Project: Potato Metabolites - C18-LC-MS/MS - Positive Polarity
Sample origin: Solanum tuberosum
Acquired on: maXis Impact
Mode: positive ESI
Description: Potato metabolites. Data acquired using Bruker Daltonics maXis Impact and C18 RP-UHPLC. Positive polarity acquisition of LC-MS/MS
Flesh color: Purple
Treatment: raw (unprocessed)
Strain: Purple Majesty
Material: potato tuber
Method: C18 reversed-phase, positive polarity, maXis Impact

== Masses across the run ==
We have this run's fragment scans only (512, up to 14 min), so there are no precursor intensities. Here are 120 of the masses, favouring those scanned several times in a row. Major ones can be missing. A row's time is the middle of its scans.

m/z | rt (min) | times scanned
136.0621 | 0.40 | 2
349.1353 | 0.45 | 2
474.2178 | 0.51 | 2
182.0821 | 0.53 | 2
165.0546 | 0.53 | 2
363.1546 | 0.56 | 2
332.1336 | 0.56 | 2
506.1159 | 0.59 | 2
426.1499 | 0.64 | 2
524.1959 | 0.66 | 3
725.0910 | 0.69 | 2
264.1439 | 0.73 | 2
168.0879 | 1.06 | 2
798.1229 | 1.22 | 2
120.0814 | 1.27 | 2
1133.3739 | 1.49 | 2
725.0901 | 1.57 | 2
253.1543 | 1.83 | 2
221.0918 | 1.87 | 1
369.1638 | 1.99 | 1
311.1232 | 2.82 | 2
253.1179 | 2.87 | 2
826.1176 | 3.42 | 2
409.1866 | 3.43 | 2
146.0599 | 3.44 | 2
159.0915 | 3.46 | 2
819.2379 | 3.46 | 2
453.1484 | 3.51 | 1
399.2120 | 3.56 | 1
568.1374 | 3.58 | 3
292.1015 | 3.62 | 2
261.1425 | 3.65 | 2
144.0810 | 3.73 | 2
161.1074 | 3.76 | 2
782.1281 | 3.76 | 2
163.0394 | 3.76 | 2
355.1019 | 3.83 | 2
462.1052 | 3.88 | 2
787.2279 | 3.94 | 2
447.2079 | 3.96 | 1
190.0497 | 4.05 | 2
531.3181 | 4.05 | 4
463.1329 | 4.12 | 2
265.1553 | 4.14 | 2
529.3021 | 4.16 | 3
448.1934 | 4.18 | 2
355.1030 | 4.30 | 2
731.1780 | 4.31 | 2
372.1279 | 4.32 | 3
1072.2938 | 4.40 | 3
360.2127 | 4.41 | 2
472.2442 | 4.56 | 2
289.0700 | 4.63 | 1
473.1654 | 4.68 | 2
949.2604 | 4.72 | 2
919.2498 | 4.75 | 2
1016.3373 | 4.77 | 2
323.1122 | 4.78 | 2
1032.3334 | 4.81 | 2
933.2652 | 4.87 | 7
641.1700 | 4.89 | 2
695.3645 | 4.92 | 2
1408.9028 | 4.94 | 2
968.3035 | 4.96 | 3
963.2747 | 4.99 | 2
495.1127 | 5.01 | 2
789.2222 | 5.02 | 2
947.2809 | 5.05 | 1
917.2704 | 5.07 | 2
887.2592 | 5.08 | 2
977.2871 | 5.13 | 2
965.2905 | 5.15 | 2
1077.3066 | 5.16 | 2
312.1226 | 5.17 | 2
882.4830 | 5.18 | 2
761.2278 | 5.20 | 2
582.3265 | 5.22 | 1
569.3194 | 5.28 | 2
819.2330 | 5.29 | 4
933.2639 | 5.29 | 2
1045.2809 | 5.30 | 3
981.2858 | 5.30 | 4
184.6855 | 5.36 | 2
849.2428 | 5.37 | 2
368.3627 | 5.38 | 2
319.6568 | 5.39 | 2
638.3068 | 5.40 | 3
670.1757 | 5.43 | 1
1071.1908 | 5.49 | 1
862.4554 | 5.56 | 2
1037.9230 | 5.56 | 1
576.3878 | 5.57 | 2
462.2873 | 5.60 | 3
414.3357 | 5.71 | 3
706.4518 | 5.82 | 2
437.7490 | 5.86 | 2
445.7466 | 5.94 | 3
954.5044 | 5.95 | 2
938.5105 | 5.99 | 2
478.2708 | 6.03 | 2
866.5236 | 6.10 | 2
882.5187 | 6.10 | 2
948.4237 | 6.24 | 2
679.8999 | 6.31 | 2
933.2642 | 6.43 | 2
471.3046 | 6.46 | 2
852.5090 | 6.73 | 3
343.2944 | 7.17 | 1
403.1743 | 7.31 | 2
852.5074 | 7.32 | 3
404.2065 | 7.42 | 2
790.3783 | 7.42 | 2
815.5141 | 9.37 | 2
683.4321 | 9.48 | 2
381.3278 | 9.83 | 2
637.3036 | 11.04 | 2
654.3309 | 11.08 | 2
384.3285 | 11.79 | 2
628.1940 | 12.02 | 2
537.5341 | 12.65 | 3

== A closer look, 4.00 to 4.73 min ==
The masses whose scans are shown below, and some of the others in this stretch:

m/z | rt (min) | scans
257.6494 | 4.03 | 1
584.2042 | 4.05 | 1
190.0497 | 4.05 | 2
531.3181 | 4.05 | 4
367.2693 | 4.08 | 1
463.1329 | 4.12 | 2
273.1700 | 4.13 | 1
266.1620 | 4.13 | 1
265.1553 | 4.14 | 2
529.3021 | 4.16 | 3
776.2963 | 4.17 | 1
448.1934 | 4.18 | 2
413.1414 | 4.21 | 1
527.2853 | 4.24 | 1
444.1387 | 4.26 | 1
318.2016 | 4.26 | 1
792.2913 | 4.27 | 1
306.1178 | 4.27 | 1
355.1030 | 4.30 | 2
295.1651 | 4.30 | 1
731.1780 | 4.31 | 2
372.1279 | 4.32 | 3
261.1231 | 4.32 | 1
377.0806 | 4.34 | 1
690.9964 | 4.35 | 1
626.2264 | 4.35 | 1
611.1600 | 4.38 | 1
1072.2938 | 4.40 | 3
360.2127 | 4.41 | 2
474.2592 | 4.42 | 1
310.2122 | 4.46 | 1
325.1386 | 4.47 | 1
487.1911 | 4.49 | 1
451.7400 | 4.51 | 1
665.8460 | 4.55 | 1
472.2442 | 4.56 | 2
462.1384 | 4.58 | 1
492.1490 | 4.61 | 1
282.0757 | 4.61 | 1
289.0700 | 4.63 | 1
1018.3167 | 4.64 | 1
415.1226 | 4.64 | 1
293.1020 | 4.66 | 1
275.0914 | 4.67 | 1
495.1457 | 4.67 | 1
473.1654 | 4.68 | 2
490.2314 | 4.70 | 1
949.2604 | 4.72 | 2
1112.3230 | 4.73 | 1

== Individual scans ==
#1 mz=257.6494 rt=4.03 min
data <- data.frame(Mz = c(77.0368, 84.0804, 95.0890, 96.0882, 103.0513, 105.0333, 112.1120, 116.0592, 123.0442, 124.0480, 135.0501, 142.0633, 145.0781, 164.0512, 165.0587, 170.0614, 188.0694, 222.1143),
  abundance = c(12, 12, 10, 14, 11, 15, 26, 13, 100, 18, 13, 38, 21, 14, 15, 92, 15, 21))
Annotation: No confident match or formula.

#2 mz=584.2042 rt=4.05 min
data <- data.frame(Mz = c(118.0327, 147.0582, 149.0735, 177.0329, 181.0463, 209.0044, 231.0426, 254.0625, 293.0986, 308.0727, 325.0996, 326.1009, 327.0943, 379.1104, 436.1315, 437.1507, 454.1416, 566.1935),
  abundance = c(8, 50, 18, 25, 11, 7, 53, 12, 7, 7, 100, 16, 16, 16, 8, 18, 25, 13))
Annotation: Best ion formula, uncertain: C21H38N5O10S2+.
Peaks: m/z 118.0327 C4H8NOS+; m/z 147.0582 C5H11N2OS+; m/z 149.0735 C5H13N2OS+; m/z 566.1935 C21H36N5O9S2+ (H2O lost)

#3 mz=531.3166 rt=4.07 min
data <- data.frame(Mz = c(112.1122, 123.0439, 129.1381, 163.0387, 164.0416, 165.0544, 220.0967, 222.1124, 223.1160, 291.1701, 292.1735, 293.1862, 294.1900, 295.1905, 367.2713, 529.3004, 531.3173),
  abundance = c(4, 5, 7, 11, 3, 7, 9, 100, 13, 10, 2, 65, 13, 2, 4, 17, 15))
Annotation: [M+H]+ of C28H42N4O6, probably Kukoamine A, O=C(CCc1ccc(O)c(O)c1)NCCCNCCCCNCCCNC(=O)CCc1ccc(O)c(O)c1. Likely class: Phenols.
Possible structures for C28H42N4O6 [M+H]+ (probability): Kukoamine A, O=C(CCc1ccc(O)c(O)c1)NCCCNCCCCNCCCNC(=O)CCc1ccc(O)c(O)c1: 0.72; Kukoamine B, NCCCN(CCCCNCCCNC(=O)CCc1ccc(O)c(O)c1)C(=O)CCc1ccc(O)c(O)c1: 0.21; Kukoamine C, NCCCN(CCCCN(CCCN)C(=O)CCc1ccc(O)c(O)c1)C(=O)CCc1ccc(O)c(O)c1: 0.03; other: 0.04
Peaks: m/z 112.1122 C7H14N+; m/z 123.0439 C7H7O2+ (piece *Cc1ccc(O)c(O)c1); m/z 129.1381 C7H17N2+; m/z 163.0387 C9H7O3+; m/z 165.0544 C9H9O3+ (piece *C(=O)CCc1ccc(O)c(O)c1); m/z 220.0967 C12H14NO3+; m/z 222.1124 C12H16NO3+ (piece *CCCNC(=O)CCc1ccc(O)c(O)c1); m/z 291.1701 C16H23N2O3+; m/z 293.1862 C16H25N2O3+ (piece *CCCCNCCCNC(=O)CCc1ccc(O)c(O)c1); m/z 367.2713 C19H35N4O3+ (piece *NCCCNCCCCNCCCNC(=O)CCc1ccc(O)c(O)c1); m/z 531.3173 precursor

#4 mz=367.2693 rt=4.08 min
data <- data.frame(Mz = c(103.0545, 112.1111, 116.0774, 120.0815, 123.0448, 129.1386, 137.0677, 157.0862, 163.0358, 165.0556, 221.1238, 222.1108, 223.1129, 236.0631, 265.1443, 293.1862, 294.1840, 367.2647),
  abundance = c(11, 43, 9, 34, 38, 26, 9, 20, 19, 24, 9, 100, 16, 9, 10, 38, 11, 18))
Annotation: Tentatively NCCCNCCCCNCCCNC(=O)CCc1ccc(O)c(O)c1 (C19H34N4O3, [M+H]+). Likely class: Phenols.
Possible structures for C19H34N4O3 [M+H]+ (probability): NCCCNCCCCNCCCNC(=O)CCc1ccc(O)c(O)c1: 0.54; NCCCNCCCCN(CCCN)C(=O)CCc1ccc(O)c(O)c1: 0.07; other: 0.39
Peaks: m/z 103.0545 C8H7+; m/z 112.1111 C7H14N+; m/z 120.0815 C8H10N+; m/z 123.0448 C7H7O2+; m/z 129.1386 C7H17N2+; m/z 157.0862 C8H13O3+; m/z 165.0556 C9H9O3+; m/z 222.1108 C10H14N4O2+•; m/z 293.1862 C16H25N2O3+ (C3H10N2 lost)

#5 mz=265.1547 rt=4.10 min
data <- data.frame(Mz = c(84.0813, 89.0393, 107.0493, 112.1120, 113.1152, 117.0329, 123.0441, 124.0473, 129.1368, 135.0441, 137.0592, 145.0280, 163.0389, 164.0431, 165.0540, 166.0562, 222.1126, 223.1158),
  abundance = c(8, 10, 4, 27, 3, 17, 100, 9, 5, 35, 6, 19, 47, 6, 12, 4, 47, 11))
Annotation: Ion C14H21N2O3+, likely [M+H]+ of C14H20N2O3; structure open.
Possible structures for C14H20N2O3 [M+H]+ (probability): N-(5-aminopentyl)-3-(3,4-dihydroxyphenyl)prop-2-enamide, NCCCCCNC(=O)C=Cc1ccc(O)c(O)c1 (in silico): 0.15; other: 0.85
Peaks: m/z 84.0813 C5H10N+; m/z 89.0393 C7H5+; m/z 112.1120 C7H14N+; m/z 117.0329 C8H5O+; m/z 123.0441 C7H7O2+; m/z 135.0441 C8H7O2+; m/z 137.0592 C8H9O2+; m/z 145.0280 C9H5O2+; m/z 163.0389 C9H7O3+; m/z 165.0540 C9H9O3+; m/z 222.1126 C12H16NO3+ (C2H5N lost)

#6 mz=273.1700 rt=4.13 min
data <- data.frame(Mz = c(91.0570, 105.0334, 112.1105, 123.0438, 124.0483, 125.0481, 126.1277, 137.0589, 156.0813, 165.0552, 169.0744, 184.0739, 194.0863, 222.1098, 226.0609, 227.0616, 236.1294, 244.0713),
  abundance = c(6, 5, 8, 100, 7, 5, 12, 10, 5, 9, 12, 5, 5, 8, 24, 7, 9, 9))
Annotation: Low-mass fragments fit 156.0813 C11H10N+, 126.1277 C8H16N+.

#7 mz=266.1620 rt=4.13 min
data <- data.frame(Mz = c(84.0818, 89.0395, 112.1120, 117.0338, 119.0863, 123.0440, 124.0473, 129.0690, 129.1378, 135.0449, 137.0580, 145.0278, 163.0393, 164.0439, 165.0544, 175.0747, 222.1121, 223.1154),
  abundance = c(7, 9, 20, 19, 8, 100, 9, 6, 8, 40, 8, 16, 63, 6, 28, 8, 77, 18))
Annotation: Low-mass fragments fit 129.1378 C7H17N2+, 129.0690 C10H9+, 119.0863 C9H11+, 112.1120 C7H14N+, 89.0395 C7H5+.

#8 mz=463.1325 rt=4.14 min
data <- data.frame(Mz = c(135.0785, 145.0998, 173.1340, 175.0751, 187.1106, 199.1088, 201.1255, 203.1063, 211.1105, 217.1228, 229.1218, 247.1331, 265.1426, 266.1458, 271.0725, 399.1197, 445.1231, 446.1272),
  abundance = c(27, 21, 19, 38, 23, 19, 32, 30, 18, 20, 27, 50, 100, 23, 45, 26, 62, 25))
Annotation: Precursor loses H2O to 445.1231.

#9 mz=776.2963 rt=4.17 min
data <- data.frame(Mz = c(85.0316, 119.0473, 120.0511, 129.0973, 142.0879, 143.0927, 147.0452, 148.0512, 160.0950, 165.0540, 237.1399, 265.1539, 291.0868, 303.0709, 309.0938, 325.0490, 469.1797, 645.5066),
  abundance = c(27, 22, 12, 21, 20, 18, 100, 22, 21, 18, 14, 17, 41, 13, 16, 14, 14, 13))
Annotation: Best ion formula, uncertain: C34H50NO19+. A better scan would help confirm this.

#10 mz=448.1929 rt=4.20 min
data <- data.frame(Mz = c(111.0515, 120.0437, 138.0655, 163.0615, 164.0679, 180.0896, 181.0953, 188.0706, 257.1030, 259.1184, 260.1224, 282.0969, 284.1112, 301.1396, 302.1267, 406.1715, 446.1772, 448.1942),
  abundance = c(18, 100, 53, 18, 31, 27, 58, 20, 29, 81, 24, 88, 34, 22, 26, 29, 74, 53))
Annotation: Best ion formula, uncertain: C19H26N7O6+.
Possible structures for C19H25N7O6 [M+H]+ (probability): NC1=NC2=NCC(CNc3ccc(C(=O)NC(CCCOO)C(=O)O)cc3)NC2C(=O)N1: 0.20; NC1=NC2NCC(CNc3ccc(C(=O)NC(CCC(=O)O)C(=O)O)cc3)NC2C(=O)N1: 0.13; other: 0.67
Peaks: m/z 120.0437 C7H6NO+; m/z 138.0655 C6H8N3O+; m/z 163.0615 C7H7N4O+; m/z 180.0896 C9H12N2O2+•; m/z 188.0706 C11H10NO2+; m/z 406.1715 C18H24N5O6+ (CH2N2 lost); m/z 448.1942 precursor

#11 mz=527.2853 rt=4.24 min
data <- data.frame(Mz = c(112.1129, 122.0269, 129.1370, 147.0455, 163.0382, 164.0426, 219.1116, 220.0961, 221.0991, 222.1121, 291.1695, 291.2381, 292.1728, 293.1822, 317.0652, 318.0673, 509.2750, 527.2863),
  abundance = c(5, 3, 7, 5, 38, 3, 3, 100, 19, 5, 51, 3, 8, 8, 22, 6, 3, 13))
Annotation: Ion C28H39N4O6+, likely [M+H]+ of C28H38N4O6; structure open.
Possible structures for C28H38N4O6 [M+H]+ (probability): O=C(C=Cc1ccc(O)c(O)c1)NCCCNCCCCNCCCNC(=O)C=Cc1ccc(O)c(O)c1: 0.47; NCCCN(CCCCN(CCCN)C(=O)C=Cc1ccc(O)c(O)c1)C(=O)C=Cc1ccc(O)c(O)c1: 0.17; other: 0.36
Peaks: m/z 112.1129 C7H14N+; m/z 163.0382 C9H7O3+; m/z 220.0961 C12H14NO3+; m/z 222.1121 C12H16NO3+; m/z 291.1695 C16H23N2O3+; m/z 293.1822 C11H25N4O5+; m/z 317.0652 C14H11N3O6+•; m/z 527.2863 precursor

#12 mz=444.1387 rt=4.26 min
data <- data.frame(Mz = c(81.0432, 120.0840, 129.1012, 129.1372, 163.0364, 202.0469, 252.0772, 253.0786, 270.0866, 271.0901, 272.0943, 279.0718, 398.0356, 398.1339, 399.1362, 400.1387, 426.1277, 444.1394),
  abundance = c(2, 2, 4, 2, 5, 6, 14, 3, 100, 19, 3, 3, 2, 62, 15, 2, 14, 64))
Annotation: Precursor loses H2O to 426.1277, CH2O2 to 398.1339. Candidate ion formulas, none certain: C19H21F3N3O6+, score 0.16; C19H23N3NaO8+, score 0.14.

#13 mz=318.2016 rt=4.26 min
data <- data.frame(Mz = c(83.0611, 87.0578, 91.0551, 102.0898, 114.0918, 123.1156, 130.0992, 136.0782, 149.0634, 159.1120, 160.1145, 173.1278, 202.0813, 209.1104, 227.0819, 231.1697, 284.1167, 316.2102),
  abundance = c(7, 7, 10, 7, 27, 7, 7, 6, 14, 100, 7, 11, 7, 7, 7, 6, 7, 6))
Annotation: Low-mass fragments fit 114.0918 C6H12NO+, 91.0551 C7H7+, 83.0611 C4H7N2+. Candidate ion formulas, none certain: C14H28N3O5+, score 0.09.

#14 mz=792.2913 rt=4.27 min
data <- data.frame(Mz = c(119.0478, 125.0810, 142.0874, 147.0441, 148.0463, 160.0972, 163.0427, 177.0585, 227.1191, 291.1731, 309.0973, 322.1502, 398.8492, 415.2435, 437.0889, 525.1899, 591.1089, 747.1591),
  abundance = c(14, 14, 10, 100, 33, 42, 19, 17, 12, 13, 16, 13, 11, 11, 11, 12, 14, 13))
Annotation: Best ion formula, uncertain: C34H50NO20+.
Peaks: m/z 147.0441 C9H7O2+; m/z 160.0972 C7H14NO3+; m/z 291.1731 C21H23O+; m/z 309.0973 C15H17O7+; m/z 322.1502 C13H24NO8+; m/z 415.2435 C32H31+; m/z 591.1089 C22H25NO18+•

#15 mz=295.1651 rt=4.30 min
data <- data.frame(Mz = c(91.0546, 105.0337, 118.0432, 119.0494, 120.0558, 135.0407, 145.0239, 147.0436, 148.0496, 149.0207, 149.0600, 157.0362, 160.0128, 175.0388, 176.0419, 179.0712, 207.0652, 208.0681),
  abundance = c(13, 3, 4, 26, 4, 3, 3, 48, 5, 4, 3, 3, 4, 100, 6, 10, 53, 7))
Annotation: Ion formula C15H23N2O4+; adduct and structure open.
Peaks: m/z 91.0546 C7H7+; m/z 119.0494 C8H7O+; m/z 147.0436 C9H7O2+; m/z 179.0712 C10H11O3+; m/z 207.0652 C11H11O4+ (C4H12N2 lost)

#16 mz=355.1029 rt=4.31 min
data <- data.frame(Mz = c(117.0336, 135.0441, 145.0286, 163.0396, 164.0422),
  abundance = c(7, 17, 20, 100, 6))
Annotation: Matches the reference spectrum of Chlorogenic Acid. Formula C16H18O9, ion [M+H]+, structure O=C(C=Cc1ccc(O)c(O)c1)OC1CC(O)(C(=O)O)CC(O)C1O. Alternative with the same formula: Cryptochlorogenic acid (O=C(C=Cc1ccc(O)c(O)c1)OC1C(O)CC(O)(C(=O)O)CC1O). Class: Organic oxygen compounds / Organooxygen compounds.
Peaks: m/z 117.0336 C8H5O+; m/z 135.0441 C8H7O2+; m/z 145.0286 C9H5O2+; m/z 163.0396 C9H7O3+

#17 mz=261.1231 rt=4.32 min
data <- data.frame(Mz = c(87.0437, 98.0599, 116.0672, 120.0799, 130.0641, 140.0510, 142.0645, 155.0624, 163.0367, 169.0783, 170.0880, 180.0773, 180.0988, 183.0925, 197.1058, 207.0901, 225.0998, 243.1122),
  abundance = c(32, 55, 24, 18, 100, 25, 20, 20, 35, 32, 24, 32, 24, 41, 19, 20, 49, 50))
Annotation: Ion C14H17N2O3+, likely [M+H]+ of C14H16N2O3; structure open.

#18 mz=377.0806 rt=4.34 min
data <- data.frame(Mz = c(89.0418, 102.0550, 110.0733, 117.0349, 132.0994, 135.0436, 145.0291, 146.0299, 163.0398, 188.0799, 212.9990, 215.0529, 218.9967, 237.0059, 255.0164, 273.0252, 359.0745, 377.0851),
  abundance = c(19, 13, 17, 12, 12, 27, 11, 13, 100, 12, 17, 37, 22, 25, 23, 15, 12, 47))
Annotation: Low-mass fragments fit 102.0550 C4H8NO2+.

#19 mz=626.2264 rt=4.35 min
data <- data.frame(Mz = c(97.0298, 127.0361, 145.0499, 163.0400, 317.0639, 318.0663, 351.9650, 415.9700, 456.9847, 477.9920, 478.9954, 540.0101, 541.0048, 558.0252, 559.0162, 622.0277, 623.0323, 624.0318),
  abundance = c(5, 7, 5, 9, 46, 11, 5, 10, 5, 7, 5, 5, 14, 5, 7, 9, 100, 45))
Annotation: Best ion formula, uncertain: C25H40NO17+. A better scan would help confirm this. Much of the strong signal is not assigned to this ion.

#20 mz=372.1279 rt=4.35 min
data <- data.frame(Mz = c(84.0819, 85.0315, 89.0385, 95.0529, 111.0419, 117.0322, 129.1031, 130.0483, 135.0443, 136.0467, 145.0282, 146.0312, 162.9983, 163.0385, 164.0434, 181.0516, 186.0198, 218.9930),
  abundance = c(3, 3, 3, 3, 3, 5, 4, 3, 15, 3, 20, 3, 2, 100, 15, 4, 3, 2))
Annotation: Elutes with scan 16, and together they fit one molecule, C16H18O9, as [M+H]+ there and [M+NH4]+ here. Going by this scan only: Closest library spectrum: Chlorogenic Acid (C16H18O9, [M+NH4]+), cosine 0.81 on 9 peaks; too weak to name it.

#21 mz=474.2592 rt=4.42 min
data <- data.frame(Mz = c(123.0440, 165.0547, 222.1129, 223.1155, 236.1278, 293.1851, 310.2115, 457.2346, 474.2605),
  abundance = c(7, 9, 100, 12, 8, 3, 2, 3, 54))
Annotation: [M+H]+ of C25H35N3O6, probably Di-dihydrocaffeoyl spermidine, O=C(CCc1ccc(O)c(O)c1)NCCCCNCCCNC(=O)CCc1ccc(O)c(O)c1. Likely class: Phenols.
Possible structures for C25H35N3O6 [M+H]+ (probability): Di-dihydrocaffeoyl spermidine, O=C(CCc1ccc(O)c(O)c1)NCCCCNCCCNC(=O)CCc1ccc(O)c(O)c1: 0.80; NCCCCN(CCCNC(=O)CCc1ccc(O)c(O)c1)C(=O)CCc1ccc(O)c(O)c1: 0.06; NCCCNCCCCN(C(=O)CCc1ccc(O)c(O)c1)C(=O)CCc1ccc(O)c(O)c1: 0.03; NCCCN(CCCCNC(=O)CCc1ccc(O)c(O)c1)C(=O)CCc1ccc(O)c(O)c1: 0.03; other: 0.08
Peaks: m/z 123.0440 C7H7O2+ (piece *Cc1ccc(O)c(O)c1); m/z 165.0547 C9H9O3+ (piece *C(=O)CCc1ccc(O)c(O)c1); m/z 222.1129 C12H16NO3+ (piece *CCCNC(=O)CCc1ccc(O)c(O)c1); m/z 236.1278 C13H18NO3+ (piece *CCCCNC(=O)CCc1ccc(O)c(O)c1); m/z 474.2605 precursor

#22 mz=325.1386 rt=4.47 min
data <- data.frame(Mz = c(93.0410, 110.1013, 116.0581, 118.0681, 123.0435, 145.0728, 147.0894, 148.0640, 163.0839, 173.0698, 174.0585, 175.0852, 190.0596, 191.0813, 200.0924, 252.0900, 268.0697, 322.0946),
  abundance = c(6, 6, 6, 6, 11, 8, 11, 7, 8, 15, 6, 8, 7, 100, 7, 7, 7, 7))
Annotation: Best ion formula, uncertain: C15H21N2O6+.
Possible structures for C15H20N2O6 [M+H]+ (probability): Quinoxalinedione + 2Methyl +, Cc1cc2[nH]c(=O)c(=O)n(CC(O)C(O)C(O)CO)c2cc1C: 0.45; other: 0.55
Peaks: m/z 123.0435 C7H7O2+; m/z 173.0698 C10H9N2O+; m/z 191.0813 C10H11N2O2+; m/z 200.0924 C9H14NO4+

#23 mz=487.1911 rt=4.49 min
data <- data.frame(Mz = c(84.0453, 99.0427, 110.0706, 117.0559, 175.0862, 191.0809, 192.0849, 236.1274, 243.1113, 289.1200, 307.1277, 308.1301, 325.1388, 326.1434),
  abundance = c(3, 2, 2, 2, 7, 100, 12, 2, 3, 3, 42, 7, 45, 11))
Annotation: Ion C21H31N2O11+, likely [M+H]+ of C21H30N2O11; structure open.
Peaks: m/z 175.0862 C10H11N2O+; m/z 191.0809 C10H11N2O2+; m/z 307.1277 C15H19N2O5+; m/z 325.1388 C15H21N2O6+

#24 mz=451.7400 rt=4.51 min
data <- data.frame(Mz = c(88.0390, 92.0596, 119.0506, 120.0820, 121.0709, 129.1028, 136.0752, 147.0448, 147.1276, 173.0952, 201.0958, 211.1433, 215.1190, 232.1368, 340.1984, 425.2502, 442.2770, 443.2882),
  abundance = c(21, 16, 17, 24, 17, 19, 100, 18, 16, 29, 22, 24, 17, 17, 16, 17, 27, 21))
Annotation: Low-mass fragments fit 129.1028 C6H13N2O+, 88.0390 C3H6NO2+.

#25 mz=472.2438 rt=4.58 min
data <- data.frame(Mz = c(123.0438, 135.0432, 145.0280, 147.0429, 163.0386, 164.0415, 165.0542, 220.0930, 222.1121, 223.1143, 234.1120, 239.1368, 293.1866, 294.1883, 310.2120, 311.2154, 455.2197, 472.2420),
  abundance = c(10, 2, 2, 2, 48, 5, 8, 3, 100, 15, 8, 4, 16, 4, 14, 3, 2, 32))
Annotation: Tentatively O=C(C=Cc1ccc(O)c(O)c1)NCCCCNCCCNC(=O)CCc1ccc(O)c(O)c1 (C25H33N3O6, [M+H]+). Likely class: Phenols.
Possible structures for C25H33N3O6 [M+H]+ (probability): O=C(C=Cc1ccc(O)c(O)c1)NCCCCNCCCNC(=O)CCc1ccc(O)c(O)c1: 0.61; other: 0.39
Peaks: m/z 123.0438 C7H7O2+; m/z 163.0386 C9H7O3+; m/z 165.0542 C9H9O3+; m/z 222.1121 C12H16NO3+; m/z 234.1120 C13H16NO3+; m/z 293.1866 C16H25N2O3+; m/z 310.2120 C16H28N3O3+; m/z 472.2420 precursor

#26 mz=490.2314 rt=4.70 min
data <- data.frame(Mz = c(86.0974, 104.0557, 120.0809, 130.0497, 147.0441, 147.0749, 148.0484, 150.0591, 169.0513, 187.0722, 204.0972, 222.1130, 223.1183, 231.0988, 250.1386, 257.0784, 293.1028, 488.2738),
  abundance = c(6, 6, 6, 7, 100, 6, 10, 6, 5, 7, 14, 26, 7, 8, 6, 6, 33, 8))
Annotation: Best ion formula, uncertain: C26H33N3NaO5+. The call may need more than this one scan.
Possible structures for C26H33N3O5 [M+Na]+ (probability): COc1cc(C=CC(=O)N(CCCCN)CCCNC(=O)C=Cc2ccc(O)cc2)ccc1O: 0.05; COc1cc(C=CC(=O)N(CCCN)CCCCNC(=O)C=Cc2ccc(O)cc2)ccc1O: 0.04; COc1cc(C=CC(=O)N(CCCCNCCCN)C(=O)C=Cc2ccc(O)cc2)ccc1O (in silico): 0.03; COc1cc(C=CC(=O)NCCCCN(CCCN)C(=O)C=Cc2ccc(O)cc2)ccc1O: 0.03; COc1cc(C=CC(=O)NCCCN(CCCCN)C(=O)C=Cc2ccc(O)cc2)ccc1O: 0.03; other: 0.82
Peaks: m/z 86.0974 C5H12N+; m/z 120.0809 C8H10N+; m/z 130.0497 C5H8NO3+; m/z 147.0441 C9H7O2+; m/z 204.0972 C7H14N3O4+; m/z 222.1130 C12H16NO3+; m/z 250.1386 C9H20N3O5+; m/z 257.0784 C13H14NaO4+

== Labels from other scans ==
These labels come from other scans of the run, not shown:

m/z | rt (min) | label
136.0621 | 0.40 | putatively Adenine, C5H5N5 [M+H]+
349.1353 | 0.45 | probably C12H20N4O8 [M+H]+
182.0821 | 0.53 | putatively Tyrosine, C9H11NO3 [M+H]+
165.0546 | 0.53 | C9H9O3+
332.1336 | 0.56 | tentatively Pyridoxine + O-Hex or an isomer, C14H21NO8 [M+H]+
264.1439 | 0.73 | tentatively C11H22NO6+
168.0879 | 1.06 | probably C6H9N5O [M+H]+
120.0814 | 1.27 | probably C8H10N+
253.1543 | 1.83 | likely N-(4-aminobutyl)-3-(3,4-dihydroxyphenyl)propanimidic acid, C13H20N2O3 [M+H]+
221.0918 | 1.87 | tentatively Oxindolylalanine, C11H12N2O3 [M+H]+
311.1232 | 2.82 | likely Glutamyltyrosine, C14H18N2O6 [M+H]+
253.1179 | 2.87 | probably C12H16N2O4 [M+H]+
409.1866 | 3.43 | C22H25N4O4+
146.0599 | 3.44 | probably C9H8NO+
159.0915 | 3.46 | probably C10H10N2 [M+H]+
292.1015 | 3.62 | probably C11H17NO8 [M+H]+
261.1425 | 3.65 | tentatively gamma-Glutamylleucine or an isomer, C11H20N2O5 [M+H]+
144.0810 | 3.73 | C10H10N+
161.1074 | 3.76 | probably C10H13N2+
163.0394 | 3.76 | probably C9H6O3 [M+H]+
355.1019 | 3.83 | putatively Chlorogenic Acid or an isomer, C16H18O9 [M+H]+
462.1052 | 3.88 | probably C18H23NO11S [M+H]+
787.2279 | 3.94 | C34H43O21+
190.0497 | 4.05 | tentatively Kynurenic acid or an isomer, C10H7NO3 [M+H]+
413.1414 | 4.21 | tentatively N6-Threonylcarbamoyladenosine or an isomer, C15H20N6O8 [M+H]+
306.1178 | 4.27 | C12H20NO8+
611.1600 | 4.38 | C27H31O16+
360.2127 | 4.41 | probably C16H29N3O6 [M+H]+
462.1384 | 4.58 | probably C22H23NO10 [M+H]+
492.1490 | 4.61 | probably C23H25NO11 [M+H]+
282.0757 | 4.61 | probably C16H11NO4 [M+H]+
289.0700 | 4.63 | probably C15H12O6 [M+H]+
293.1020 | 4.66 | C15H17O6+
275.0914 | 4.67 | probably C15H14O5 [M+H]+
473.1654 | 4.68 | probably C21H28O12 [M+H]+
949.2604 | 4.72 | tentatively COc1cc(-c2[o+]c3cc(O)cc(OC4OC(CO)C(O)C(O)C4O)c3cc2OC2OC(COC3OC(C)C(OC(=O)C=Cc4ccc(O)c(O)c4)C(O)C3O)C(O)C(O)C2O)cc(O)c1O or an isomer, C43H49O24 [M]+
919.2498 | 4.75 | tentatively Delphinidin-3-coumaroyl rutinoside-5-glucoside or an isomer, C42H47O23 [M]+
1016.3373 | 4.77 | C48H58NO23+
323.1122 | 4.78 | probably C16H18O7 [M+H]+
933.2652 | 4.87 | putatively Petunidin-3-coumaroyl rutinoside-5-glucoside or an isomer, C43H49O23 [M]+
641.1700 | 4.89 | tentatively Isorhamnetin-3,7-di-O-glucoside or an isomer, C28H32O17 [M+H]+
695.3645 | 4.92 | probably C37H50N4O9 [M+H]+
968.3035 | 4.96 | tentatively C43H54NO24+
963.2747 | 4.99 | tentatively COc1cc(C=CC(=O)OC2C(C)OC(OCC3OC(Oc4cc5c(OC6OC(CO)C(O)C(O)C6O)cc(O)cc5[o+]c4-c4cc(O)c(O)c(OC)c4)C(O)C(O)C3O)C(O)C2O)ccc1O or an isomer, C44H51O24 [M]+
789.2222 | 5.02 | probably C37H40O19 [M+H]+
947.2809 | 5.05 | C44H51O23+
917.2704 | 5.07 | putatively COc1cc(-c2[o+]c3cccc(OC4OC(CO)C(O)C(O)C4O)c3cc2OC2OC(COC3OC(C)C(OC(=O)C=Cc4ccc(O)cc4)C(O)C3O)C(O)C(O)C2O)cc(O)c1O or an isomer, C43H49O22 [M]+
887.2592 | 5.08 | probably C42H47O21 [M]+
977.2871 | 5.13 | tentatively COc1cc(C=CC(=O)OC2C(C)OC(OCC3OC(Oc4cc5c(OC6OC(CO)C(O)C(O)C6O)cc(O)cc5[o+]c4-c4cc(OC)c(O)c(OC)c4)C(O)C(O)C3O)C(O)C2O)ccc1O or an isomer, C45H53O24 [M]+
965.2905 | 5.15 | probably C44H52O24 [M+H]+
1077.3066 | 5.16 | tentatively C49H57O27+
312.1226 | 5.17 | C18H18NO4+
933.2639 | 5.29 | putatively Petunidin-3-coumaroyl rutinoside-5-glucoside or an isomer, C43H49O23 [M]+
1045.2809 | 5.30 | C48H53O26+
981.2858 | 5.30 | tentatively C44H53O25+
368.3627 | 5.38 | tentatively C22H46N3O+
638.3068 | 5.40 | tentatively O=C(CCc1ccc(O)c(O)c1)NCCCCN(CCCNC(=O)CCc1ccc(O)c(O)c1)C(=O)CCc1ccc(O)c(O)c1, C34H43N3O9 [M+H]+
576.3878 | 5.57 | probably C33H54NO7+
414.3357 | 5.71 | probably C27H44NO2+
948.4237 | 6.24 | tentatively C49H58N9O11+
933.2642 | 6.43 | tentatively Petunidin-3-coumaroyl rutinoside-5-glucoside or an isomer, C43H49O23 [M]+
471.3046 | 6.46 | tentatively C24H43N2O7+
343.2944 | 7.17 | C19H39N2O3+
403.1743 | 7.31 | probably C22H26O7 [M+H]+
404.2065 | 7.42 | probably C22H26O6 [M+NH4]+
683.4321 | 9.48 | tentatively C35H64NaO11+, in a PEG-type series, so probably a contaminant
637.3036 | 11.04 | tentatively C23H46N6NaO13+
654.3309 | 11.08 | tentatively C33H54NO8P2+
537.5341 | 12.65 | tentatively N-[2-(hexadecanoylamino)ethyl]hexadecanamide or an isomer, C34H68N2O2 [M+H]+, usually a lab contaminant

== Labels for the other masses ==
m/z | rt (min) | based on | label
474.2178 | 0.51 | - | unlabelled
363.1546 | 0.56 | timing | probably [2M+H]+ of the molecule that gives 182.0821 (putatively Tyrosine)
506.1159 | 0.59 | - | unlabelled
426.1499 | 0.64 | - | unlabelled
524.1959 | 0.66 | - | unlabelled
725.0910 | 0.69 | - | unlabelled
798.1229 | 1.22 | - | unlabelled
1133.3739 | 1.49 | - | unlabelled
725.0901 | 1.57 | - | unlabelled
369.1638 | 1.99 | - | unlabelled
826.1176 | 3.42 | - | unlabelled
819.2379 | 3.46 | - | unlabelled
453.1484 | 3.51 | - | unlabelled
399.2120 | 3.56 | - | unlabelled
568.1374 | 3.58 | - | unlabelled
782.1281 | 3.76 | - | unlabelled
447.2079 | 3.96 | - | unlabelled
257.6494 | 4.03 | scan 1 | unlabelled
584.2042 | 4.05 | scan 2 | tentatively C21H38N5O10S2+
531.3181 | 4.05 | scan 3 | likely Kukoamine A, C28H42N4O6 [M+H]+
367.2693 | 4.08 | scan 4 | tentatively NCCCNCCCCNCCCNC(=O)CCc1ccc(O)c(O)c1, C19H34N4O3 [M+H]+
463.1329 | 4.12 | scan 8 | unlabelled
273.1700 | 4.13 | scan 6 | unlabelled
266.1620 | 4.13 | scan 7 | unlabelled
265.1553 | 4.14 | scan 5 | probably C14H20N2O3 [M+H]+
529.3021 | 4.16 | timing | probably [2M+H]+ of the molecule that gives 265.1553 (C14H20N2O3)
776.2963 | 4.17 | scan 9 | tentatively C34H50NO19+
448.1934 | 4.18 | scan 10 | tentatively C19H26N7O6+
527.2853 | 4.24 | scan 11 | probably C28H38N4O6 [M+H]+
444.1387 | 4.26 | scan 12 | unlabelled
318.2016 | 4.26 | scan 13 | unlabelled
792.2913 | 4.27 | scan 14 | tentatively C34H50NO20+
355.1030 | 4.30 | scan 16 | putatively Chlorogenic Acid or an isomer, C16H18O9 [M+H]+
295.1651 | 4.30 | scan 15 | C15H23N2O4+
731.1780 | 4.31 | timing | probably [2M+Na]+ of the molecule that gives 355.1030 (putatively Chlorogenic Acid or an isomer)
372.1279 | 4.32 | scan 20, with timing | probably [M+NH4]+ of the molecule that gives 355.1030 (putatively Chlorogenic Acid or an isomer)
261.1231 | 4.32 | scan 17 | probably C14H16N2O3 [M+H]+
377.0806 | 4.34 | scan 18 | unlabelled
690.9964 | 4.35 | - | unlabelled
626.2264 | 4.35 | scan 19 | tentatively C25H40NO17+ (the spectrum may be mixed)
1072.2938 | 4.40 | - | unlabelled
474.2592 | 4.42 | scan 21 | likely Di-dihydrocaffeoyl spermidine, C25H35N3O6 [M+H]+
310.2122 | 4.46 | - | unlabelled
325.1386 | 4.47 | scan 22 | tentatively C15H21N2O6+
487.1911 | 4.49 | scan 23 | probably C21H30N2O11 [M+H]+
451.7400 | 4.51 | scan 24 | unlabelled
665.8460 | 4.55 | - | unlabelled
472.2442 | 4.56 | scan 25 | tentatively O=C(C=Cc1ccc(O)c(O)c1)NCCCCNCCCNC(=O)CCc1ccc(O)c(O)c1, C25H33N3O6 [M+H]+
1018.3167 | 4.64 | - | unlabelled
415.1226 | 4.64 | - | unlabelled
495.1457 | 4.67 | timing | probably [M+Na]+ of the molecule that gives 473.1654 (C21H28O12)
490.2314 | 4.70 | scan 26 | tentatively C26H33N3NaO5+
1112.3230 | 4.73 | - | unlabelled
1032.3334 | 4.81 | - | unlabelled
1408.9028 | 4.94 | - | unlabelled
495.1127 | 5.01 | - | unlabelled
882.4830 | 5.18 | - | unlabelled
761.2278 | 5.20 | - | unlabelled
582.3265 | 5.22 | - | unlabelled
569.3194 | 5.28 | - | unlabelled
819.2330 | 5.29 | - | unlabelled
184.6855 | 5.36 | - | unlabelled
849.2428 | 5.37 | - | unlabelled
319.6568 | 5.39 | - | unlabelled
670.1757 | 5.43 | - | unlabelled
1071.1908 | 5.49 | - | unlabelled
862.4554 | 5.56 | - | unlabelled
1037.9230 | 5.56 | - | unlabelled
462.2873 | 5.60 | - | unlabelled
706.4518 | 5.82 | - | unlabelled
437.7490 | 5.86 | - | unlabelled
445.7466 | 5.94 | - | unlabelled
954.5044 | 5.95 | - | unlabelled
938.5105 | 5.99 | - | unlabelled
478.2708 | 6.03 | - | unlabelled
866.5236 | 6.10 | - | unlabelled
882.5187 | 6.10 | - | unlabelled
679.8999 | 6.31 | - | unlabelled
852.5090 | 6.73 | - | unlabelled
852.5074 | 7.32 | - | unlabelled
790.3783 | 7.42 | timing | probably [2M+NH4]+ of the molecule that gives 404.2065 (C22H26O6)
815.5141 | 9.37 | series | likely a PEG-type polymer or detergent, in a series with steps of C2H4O
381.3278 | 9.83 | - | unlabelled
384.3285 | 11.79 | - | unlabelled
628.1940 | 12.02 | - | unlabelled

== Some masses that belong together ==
- At 0.53 min, 2 masses probably come from one molecule, putatively Tyrosine (C9H11NO3): 182.0821 [M+H]+ and 363.1546 [2M+H]+.
- At 4.14 min, 2 masses probably come from one molecule, C14H20N2O3: 265.1553 [M+H]+ and 529.3021 [2M+H]+.
- At 4.30 min, 3 masses probably come from one molecule, putatively Chlorogenic Acid or an isomer (C16H18O9): 355.1030 [M+H]+, 372.1279 [M+NH4]+ and 731.1780 [2M+Na]+.
- At 4.68 min, 2 masses probably come from one molecule, C21H28O12: 473.1654 [M+H]+ and 495.1457 [M+Na]+.
- At 7.42 min, 2 masses probably come from one molecule, C22H26O6: 404.2065 [M+NH4]+ and 790.3783 [2M+NH4]+.